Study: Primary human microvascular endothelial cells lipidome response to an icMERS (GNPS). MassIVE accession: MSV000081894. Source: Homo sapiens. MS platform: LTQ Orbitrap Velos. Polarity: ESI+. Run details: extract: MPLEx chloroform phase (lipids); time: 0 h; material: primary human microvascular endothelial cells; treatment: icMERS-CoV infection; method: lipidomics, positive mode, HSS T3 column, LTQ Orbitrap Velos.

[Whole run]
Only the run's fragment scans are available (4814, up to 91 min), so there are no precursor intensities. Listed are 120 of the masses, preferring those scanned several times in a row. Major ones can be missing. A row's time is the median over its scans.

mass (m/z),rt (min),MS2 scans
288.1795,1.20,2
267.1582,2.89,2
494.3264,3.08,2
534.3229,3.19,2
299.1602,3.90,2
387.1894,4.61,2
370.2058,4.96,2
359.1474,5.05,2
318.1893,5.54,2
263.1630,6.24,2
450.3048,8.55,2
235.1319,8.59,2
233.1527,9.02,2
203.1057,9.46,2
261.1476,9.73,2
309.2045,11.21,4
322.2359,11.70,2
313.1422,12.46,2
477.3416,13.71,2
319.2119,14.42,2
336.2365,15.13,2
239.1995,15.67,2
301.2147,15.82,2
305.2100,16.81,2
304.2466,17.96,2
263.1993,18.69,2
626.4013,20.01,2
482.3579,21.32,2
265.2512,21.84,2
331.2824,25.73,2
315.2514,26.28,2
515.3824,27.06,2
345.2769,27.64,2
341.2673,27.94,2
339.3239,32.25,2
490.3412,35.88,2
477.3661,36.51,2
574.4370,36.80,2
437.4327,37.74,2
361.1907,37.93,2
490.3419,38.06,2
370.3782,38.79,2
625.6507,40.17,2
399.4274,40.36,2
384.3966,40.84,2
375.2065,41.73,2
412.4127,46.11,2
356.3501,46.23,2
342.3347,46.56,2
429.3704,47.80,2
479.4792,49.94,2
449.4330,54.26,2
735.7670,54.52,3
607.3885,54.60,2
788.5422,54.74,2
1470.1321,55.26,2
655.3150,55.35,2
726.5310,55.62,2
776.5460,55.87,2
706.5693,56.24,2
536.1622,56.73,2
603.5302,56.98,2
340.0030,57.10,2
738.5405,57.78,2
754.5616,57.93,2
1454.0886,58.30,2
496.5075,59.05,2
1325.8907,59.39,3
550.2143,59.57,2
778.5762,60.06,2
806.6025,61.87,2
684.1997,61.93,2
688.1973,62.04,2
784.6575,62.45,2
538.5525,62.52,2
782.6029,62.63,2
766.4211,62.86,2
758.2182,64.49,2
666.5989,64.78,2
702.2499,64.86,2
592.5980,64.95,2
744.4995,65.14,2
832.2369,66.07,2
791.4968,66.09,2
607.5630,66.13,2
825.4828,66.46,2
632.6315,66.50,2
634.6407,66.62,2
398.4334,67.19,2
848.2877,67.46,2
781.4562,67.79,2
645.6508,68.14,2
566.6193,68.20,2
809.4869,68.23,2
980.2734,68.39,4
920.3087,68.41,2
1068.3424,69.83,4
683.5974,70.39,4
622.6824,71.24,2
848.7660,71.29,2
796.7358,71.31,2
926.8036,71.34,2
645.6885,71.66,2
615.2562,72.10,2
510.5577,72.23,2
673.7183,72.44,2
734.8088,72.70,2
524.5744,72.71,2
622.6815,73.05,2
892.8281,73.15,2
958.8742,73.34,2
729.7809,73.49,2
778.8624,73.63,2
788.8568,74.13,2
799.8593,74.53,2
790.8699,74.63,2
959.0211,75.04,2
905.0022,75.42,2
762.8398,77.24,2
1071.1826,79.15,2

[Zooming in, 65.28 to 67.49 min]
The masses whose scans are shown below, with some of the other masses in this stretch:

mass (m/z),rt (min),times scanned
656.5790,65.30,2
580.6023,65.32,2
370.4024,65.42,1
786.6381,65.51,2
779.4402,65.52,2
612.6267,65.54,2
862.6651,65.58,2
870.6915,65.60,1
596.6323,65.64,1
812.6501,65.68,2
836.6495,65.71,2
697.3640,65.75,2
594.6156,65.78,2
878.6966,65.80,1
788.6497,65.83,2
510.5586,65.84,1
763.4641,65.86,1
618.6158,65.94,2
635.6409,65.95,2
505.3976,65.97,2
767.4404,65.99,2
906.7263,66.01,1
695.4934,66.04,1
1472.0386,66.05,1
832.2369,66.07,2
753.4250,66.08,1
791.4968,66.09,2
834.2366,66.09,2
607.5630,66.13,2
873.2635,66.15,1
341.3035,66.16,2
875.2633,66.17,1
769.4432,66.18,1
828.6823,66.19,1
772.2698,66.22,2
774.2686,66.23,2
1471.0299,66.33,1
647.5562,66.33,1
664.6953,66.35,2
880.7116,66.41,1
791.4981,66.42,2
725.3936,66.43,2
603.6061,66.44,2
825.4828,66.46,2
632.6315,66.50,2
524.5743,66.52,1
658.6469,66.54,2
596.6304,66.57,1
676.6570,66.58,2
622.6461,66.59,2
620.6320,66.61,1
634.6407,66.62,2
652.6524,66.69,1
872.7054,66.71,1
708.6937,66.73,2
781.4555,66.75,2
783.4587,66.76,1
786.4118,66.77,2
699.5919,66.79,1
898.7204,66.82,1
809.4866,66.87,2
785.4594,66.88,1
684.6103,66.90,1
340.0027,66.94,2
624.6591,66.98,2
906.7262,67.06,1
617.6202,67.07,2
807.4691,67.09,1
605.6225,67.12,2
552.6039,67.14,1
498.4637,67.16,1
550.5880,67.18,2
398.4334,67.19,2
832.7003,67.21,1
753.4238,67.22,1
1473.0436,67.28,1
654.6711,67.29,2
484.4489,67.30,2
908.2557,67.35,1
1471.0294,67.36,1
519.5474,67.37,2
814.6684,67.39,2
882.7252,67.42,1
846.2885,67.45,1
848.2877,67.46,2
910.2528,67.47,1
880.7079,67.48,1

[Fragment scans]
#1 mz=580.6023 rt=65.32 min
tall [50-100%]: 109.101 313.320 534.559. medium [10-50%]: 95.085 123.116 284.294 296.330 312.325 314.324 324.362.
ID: Ion formula probably C38H78NO2+. A better scan would help confirm this. Confidence 0.74.
Peaks: 95.085 C7H11+ | 109.101 C8H13+ | 123.116 C9H15+ | 284.294 C18H38NO+ | 296.330 C20H42N+ | 312.325 C20H42NO+ | 324.362 C22H46N+ | 534.559 C36H72NO+

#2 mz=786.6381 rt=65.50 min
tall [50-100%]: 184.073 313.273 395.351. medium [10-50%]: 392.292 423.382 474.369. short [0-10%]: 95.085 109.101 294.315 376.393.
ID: Composition C45H89NO7P+; not identified further. Confidence 1.00. Likely class: Glycerophospholipids.
Peaks: 95.085 C7H11+ | 109.101 C8H13+ | 184.073 C5H15NO4P+ | 294.315 C20H40N+ | 313.273 C19H37O3+ | 376.393 C26H50N+ | 395.351 C25H47O3+ | 423.382 C27H51O3+ | 474.369 C26H53NO4P+

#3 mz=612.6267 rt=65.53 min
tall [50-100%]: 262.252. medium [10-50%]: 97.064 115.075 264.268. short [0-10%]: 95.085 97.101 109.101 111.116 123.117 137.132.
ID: Tentative formulas, best first: C39H82NO3+, score 0.70. Under C39H82NO3+: assigned ions: 264.268 C18H34N+, 262.252 C18H32N+, 137.132 C10H17+, 123.117 C9H15+, 115.075 C6H11O2+, 111.116 C8H15+, 109.101 C8H13+, 97.101 C7H13+, 97.064 C6H9O+, 95.085 C7H11+.

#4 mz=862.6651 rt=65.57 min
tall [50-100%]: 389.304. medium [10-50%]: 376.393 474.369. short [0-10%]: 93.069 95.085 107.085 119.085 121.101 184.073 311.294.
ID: Composition C51H93NO7P+; not identified further. Confidence 0.95. Likely class: Glycerophospholipids.
Peaks: 95.085 C7H11+ | 121.101 C9H13+ | 184.073 C5H15NO4P+ | 311.294 C20H39O2+ | 376.393 C26H50N+ | 389.304 C25H41O3+

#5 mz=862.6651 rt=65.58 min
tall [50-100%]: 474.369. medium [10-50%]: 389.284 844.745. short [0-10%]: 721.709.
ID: Composition C51H93NO7P+; not identified further. Confidence 0.93. Likely class: Glycerophospholipids. A better scan would help confirm this.
Peaks: 389.284 C28H37O+

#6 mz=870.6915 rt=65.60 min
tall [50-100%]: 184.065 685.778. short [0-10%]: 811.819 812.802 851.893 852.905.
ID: Ion formula probably C50H97NO8P+. A better scan would help confirm this.

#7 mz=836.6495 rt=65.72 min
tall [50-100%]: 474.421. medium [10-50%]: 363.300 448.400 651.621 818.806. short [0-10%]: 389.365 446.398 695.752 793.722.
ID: Ion formula probably C49H91NO7P+. A better scan would help confirm this. Confidence 0.77.
Peaks: 363.300 C20H44O3P+ | 446.398 C29H52NO2+

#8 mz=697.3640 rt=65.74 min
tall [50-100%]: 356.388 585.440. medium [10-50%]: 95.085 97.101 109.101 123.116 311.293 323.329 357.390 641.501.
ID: Fragments with one fitting formula: 123.116 C9H15+, 109.101 C8H13+, 97.101 C7H13+, 95.085 C7H11+.

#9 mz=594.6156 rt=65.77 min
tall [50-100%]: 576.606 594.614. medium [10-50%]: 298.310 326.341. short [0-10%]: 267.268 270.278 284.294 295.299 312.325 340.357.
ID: C39H80NO2+; most likely C39H79NO2 as [M+H]+. No structure assigned. Confidence 0.88.
Peaks: 267.268 C18H35O+ | 270.278 C17H36NO+ | 284.294 C18H38NO+ | 295.299 C20H39O+ | 298.310 C19H40NO+ | 312.325 C20H42NO+ | 326.341 C21H44NO+ | 340.357 C22H46NO+ | 576.606 C39H78NO+ | 594.614 C39H80NO2+ precursor

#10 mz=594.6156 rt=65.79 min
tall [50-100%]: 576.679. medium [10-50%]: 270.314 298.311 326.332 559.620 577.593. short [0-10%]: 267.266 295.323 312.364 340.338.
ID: Ion formula probably C39H80NO2+.

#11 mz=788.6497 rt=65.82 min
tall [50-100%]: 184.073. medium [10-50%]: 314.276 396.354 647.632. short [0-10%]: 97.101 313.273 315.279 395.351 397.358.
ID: Composition C45H91NO7P+; not identified further. Confidence 0.97. Likely class: Glycerophospholipids.
Peaks: 184.073 C5H15NO4P+ | 313.273 C19H37O3+ | 395.351 C25H47O3+ | 647.632 C43H83O3+

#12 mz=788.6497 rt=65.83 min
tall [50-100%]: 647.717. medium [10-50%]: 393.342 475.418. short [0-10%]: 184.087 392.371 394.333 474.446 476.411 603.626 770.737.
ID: Composition C45H91NO7P+; not identified further. A better scan would help confirm this. Some main peaks are unassigned, so the spectrum may be mixed.

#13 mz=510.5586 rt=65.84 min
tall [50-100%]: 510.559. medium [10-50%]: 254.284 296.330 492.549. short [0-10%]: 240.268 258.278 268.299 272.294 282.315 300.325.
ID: C34H72NO+; most likely C34H71NO as [M+H]+. No structure assigned. Confidence 0.96. Likely class: Organonitrogen compounds.
Peaks: 254.284 C17H36N+ | 258.278 C16H36NO+ | 268.299 C18H38N+ | 282.315 C19H40N+ | 296.330 C20H42N+ | 300.325 C19H42NO+ | 492.549 C34H70N+ | 510.559 C34H72NO+ precursor

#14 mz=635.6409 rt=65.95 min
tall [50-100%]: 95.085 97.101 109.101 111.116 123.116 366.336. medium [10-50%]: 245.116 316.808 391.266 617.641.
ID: Ion formula probably C41H83N2O2+. This ion alone may not settle the call. Confidence 0.60.
Peaks: 95.085 C7H11+ | 97.101 C7H13+ | 109.101 C8H13+ | 111.116 C8H15+ | 123.116 C9H15+ | 366.336 C23H44NO2+

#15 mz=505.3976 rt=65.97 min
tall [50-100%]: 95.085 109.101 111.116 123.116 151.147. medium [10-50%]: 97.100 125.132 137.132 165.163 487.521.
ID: Fragments with one fitting formula: 165.163 C12H21+, 151.147 C11H19+, 137.132 C10H17+, 125.132 C9H17+, 123.116 C9H15+, 111.116 C8H15+, 109.101 C8H13+, 97.100 C7H13+, 95.085 C7H11+.

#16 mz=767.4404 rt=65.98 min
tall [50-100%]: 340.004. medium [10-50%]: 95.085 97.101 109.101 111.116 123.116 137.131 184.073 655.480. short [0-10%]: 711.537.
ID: Fragments with one fitting formula: 137.131 C10H17+, 123.116 C9H15+, 111.116 C8H15+, 109.101 C8H13+, 97.101 C7H13+, 95.085 C7H11+.

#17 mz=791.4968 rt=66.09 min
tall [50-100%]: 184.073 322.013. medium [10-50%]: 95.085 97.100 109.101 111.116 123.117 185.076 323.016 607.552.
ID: Fragments with one fitting formula: 123.117 C9H15+, 111.116 C8H15+, 109.101 C8H13+, 97.100 C7H13+, 95.085 C7H11+.

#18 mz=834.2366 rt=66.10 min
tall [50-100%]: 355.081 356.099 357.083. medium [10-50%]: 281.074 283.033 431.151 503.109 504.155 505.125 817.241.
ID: Reads as siloxane background ion. A better scan would help confirm this. Confidence 0.93.

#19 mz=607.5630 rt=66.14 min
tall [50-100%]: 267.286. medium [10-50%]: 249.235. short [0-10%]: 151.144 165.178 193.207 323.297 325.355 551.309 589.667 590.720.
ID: Ion formula probably C39H75O4+. A better scan would help confirm this.

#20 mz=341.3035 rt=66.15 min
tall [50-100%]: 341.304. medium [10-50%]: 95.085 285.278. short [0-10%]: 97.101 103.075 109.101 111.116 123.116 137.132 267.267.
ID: Likely the lipid MG 18:0 (C21H42O4, [M+H-H2O]+). Confidence 0.83.
Peaks: 95.085 C7H11+ | 97.101 C7H13+ | 103.075 C5H11O2+ | 109.101 C8H13+ | 111.116 C8H15+ | 123.116 C9H15+ | 137.132 C10H17+ | 267.267 C18H35O+ | 285.278 C18H37O2+ | 341.304 C21H41O3+ precursor

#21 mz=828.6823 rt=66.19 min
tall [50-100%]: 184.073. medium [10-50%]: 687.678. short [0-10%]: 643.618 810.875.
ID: ether phosphatidylcholine; PC O-40:2; C48H94NO7P; [M+H]+. Sum composition; the individual chains are not resolved.
Peaks: 184.073 C5H15NO4P+

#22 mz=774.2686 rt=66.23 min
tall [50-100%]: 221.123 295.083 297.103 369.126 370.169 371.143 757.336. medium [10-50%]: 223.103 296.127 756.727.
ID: Reads as siloxane background ion. A better scan would help confirm this. Confidence 0.93.

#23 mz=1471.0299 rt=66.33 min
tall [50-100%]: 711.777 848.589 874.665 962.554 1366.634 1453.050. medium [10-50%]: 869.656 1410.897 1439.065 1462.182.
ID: Ion formula probably C81H150NO17P2+. Some main peaks are unassigned, so the spectrum may be mixed.

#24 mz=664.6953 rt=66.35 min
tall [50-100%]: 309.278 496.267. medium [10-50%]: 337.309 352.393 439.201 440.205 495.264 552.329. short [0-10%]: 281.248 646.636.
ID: No annotation.

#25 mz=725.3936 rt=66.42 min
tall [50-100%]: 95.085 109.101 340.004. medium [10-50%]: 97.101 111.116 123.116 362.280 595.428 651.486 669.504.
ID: Fragments with one fitting formula: 123.116 C9H15+, 111.116 C8H15+, 109.101 C8H13+, 97.101 C7H13+, 95.085 C7H11+.

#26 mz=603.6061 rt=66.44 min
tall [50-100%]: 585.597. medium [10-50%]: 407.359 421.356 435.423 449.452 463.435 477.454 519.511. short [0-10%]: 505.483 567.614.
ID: Mass differences fit H2O to 585.597. Tentative formulas, best first: C41H79O2+, score 0.67. Under C41H79O2+: fragment formulas: 585.597 C41H77O+, 519.511 C35H67O2+.

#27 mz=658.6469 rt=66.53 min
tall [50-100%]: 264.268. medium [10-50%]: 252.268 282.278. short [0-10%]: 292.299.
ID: Composition C44H84NO2+; not identified further. Confidence 1.00. Likely class: Sphingolipids.
Peaks: 252.268 C17H34N+ | 264.268 C18H34N+ | 282.278 C18H36NO+ | 292.299 C20H38N+

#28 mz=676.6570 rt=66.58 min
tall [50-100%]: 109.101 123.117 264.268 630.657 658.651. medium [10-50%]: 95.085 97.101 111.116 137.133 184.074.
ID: [M+H]+ of Cer 18:1;O2/26:1, C44H85NO3 (rule-based lipid annotation). Double-bond positions are not determined.
Peaks: 95.085 C7H11+ | 97.101 C7H13+ | 109.101 C8H13+ | 111.116 C8H15+ | 123.117 C9H15+ | 264.268 C18H34N+

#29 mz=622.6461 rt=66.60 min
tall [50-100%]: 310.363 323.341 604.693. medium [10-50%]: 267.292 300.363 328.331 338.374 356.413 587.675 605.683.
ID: Ion formula probably C41H84NO2+. A better scan would help confirm this.

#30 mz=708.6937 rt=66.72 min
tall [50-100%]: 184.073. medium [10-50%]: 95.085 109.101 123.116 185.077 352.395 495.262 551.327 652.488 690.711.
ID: Fragments with one fitting formula: 123.116 C9H15+, 109.101 C8H13+, 95.085 C7H11+.

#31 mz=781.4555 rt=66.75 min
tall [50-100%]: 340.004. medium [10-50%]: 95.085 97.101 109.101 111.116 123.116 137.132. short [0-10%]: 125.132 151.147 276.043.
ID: Fragments with one fitting formula: 151.147 C11H19+, 137.132 C10H17+, 125.132 C9H17+, 123.116 C9H15+, 111.116 C8H15+, 109.101 C8H13+, 97.101 C7H13+, 95.085 C7H11+.

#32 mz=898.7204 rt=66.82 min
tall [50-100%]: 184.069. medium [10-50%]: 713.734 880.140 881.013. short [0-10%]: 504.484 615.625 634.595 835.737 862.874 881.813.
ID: Ion formula probably C52H101NO8P+.

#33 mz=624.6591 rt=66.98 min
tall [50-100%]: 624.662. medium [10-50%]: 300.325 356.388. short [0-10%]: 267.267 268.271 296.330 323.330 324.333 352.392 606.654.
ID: Tentative formulas, best first: C41H86NO2+, score 0.22.

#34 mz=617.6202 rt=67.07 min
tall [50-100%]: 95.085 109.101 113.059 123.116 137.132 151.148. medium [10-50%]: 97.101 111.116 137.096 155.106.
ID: Level 4: C42H81O2+.
Peaks: 95.085 C7H11+ | 97.101 C7H13+ | 109.101 C8H13+ | 111.116 C8H15+ | 113.059 C6H9O2+ | 123.116 C9H15+ | 137.096 C9H13O+ | 137.132 C10H17+ | 151.148 C11H19+ | 155.106 C9H15O2+

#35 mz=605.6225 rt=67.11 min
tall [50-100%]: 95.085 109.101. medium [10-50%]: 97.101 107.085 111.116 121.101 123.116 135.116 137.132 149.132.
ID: C41H81O2+; most likely C41H80O2 as [M+H]+. No structure assigned. Confidence 0.76.
Peaks: 95.085 C7H11+ | 97.101 C7H13+ | 107.085 C8H11+ | 109.101 C8H13+ | 111.116 C8H15+ | 121.101 C9H13+ | 123.116 C9H15+ | 135.116 C10H15+ | 137.132 C10H17+ | 149.132 C11H17+

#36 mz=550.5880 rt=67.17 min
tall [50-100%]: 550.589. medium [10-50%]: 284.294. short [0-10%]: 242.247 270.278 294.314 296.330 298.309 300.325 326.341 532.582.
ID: Ion formula probably C37H76NO+. A better scan would help confirm this. Confidence 0.77.
Peaks: 242.247 C15H32NO+ | 270.278 C17H36NO+ | 284.294 C18H38NO+ | 294.314 C20H40N+ | 296.330 C20H42N+ | 298.309 C19H40NO+ | 300.325 C19H42NO+ | 326.341 C21H44NO+ | 532.582 C37H74N+ | 550.589 C37H76NO+ precursor

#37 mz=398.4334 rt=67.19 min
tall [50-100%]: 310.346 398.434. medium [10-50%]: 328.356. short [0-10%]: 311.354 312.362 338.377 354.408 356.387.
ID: Composition C26H56NO+; not identified further. Confidence 0.99.
Peaks: 310.346 C21H44N+ | 312.362 C21H46N+ | 328.356 C21H46NO+ | 338.377 C23H48N+ | 398.434 C26H56NO+ precursor

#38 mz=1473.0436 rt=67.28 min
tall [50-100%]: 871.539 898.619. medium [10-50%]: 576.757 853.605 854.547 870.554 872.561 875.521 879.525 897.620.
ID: Ion formula probably C81H150NO17P2+. The selected precursor is its M+2 isotope peak.

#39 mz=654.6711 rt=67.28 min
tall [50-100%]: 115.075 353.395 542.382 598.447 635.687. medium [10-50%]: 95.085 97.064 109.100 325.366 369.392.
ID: Ion formula probably C42H88NO3+. A better scan would help confirm this.

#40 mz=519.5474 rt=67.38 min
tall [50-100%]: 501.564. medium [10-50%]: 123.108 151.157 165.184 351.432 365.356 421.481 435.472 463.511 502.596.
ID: Ion formula probably C36H71O+. A better scan would help confirm this. Some main peaks are unassigned, so the spectrum may be mixed.

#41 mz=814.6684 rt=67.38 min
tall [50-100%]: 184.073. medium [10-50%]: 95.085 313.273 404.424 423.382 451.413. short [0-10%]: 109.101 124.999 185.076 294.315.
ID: Composition C47H93NO7P+; not identified further. Confidence 0.91. Likely class: Glycerophospholipids.
Peaks: 95.085 C7H11+ | 109.101 C8H13+ | 124.999 C2H6O4P+ | 184.073 C5H15NO4P+ | 294.315 C20H40N+ | 313.273 C19H37O3+ | 404.424 C28H54N+ | 423.382 C27H51O3+ | 451.413 C29H55O3+

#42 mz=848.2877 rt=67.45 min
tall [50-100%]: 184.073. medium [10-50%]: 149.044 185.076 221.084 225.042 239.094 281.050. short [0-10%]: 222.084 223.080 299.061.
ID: Reads as siloxane background ion. Confidence 0.95.

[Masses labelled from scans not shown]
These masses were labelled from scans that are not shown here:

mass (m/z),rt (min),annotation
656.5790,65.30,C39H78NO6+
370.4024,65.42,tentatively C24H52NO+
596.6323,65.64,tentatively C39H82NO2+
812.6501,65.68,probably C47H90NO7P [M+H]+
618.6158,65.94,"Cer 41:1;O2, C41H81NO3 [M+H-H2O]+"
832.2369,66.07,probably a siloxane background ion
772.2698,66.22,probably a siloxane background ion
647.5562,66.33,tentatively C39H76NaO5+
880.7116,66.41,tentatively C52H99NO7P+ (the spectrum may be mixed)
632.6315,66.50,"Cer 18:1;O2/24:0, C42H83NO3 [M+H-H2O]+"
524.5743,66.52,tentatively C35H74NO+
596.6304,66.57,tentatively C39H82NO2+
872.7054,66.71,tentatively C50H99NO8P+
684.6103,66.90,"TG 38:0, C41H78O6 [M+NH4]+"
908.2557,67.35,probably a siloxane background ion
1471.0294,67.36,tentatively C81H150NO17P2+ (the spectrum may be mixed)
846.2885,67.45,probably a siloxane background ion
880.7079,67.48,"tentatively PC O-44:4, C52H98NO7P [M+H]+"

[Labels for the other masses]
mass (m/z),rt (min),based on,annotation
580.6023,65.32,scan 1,tentatively C38H78NO2+
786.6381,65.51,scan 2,C45H89NO7P+
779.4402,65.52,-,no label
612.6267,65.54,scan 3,no label
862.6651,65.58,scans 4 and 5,C51H93NO7P+
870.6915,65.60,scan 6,tentatively C50H97NO8P+
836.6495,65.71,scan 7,tentatively C49H91NO7P+
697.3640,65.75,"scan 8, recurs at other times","no label (perhaps background, or a peak's tail)"
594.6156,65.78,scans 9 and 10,probably C39H79NO2 [M+H]+
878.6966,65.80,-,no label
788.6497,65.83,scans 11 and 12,C45H91NO7P+
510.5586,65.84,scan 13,probably C34H71NO [M+H]+
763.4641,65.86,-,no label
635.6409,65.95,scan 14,tentatively C41H83N2O2+
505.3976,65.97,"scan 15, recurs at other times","no label (perhaps background, or a peak's tail)"
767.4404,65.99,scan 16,no label
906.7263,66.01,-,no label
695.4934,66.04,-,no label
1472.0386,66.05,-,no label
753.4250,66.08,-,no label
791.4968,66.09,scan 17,no label
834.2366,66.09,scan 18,probably a siloxane background ion
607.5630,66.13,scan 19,tentatively C39H75O4+
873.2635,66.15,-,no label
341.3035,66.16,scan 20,"likely MG 18:0, C21H42O4 [M+H-H2O]+"
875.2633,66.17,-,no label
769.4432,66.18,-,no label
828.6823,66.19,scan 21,"PC O-40:2, C48H94NO7P [M+H]+"
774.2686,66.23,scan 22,probably a siloxane background ion
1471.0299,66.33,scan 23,tentatively C81H150NO17P2+ (the spectrum may be mixed)
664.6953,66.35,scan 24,no label
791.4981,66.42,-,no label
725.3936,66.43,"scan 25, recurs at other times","no label (perhaps background, or a peak's tail)"
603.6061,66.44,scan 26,no label
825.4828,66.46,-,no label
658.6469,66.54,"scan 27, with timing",probably [M+H-H2O]+ of the molecule that gives 676.6570 (Cer 18:1;O2/26:1)
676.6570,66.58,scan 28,"Cer 18:1;O2/26:1, C44H85NO3 [M+H]+"
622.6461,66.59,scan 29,tentatively C41H84NO2+
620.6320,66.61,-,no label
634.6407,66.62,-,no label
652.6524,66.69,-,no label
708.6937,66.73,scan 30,no label
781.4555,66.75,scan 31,no label
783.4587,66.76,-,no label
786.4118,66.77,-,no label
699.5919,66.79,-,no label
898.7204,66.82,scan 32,tentatively C52H101NO8P+
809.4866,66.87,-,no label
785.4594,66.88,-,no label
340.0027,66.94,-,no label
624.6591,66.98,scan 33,no label
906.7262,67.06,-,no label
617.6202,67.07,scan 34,C42H81O2+
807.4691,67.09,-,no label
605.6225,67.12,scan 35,probably C41H80O2 [M+H]+
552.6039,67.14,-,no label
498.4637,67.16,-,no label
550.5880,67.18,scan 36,tentatively C37H76NO+
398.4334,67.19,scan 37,C26H56NO+
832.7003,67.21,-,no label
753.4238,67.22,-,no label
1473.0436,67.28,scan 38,perhaps an isotope peak of C81H150NO17P2+
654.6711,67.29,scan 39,tentatively C42H88NO3+
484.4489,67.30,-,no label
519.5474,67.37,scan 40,tentatively C36H71O+ (the spectrum may be mixed)
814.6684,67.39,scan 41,C47H93NO7P+
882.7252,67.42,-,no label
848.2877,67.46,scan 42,probably a siloxane background ion
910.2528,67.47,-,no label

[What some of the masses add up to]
- At 66.58 min, 2 masses probably come from one molecule, Cer 18:1;O2/26:1 (C44H85NO3): 676.6570 [M+H]+ and 658.6469 [M+H-H2O]+.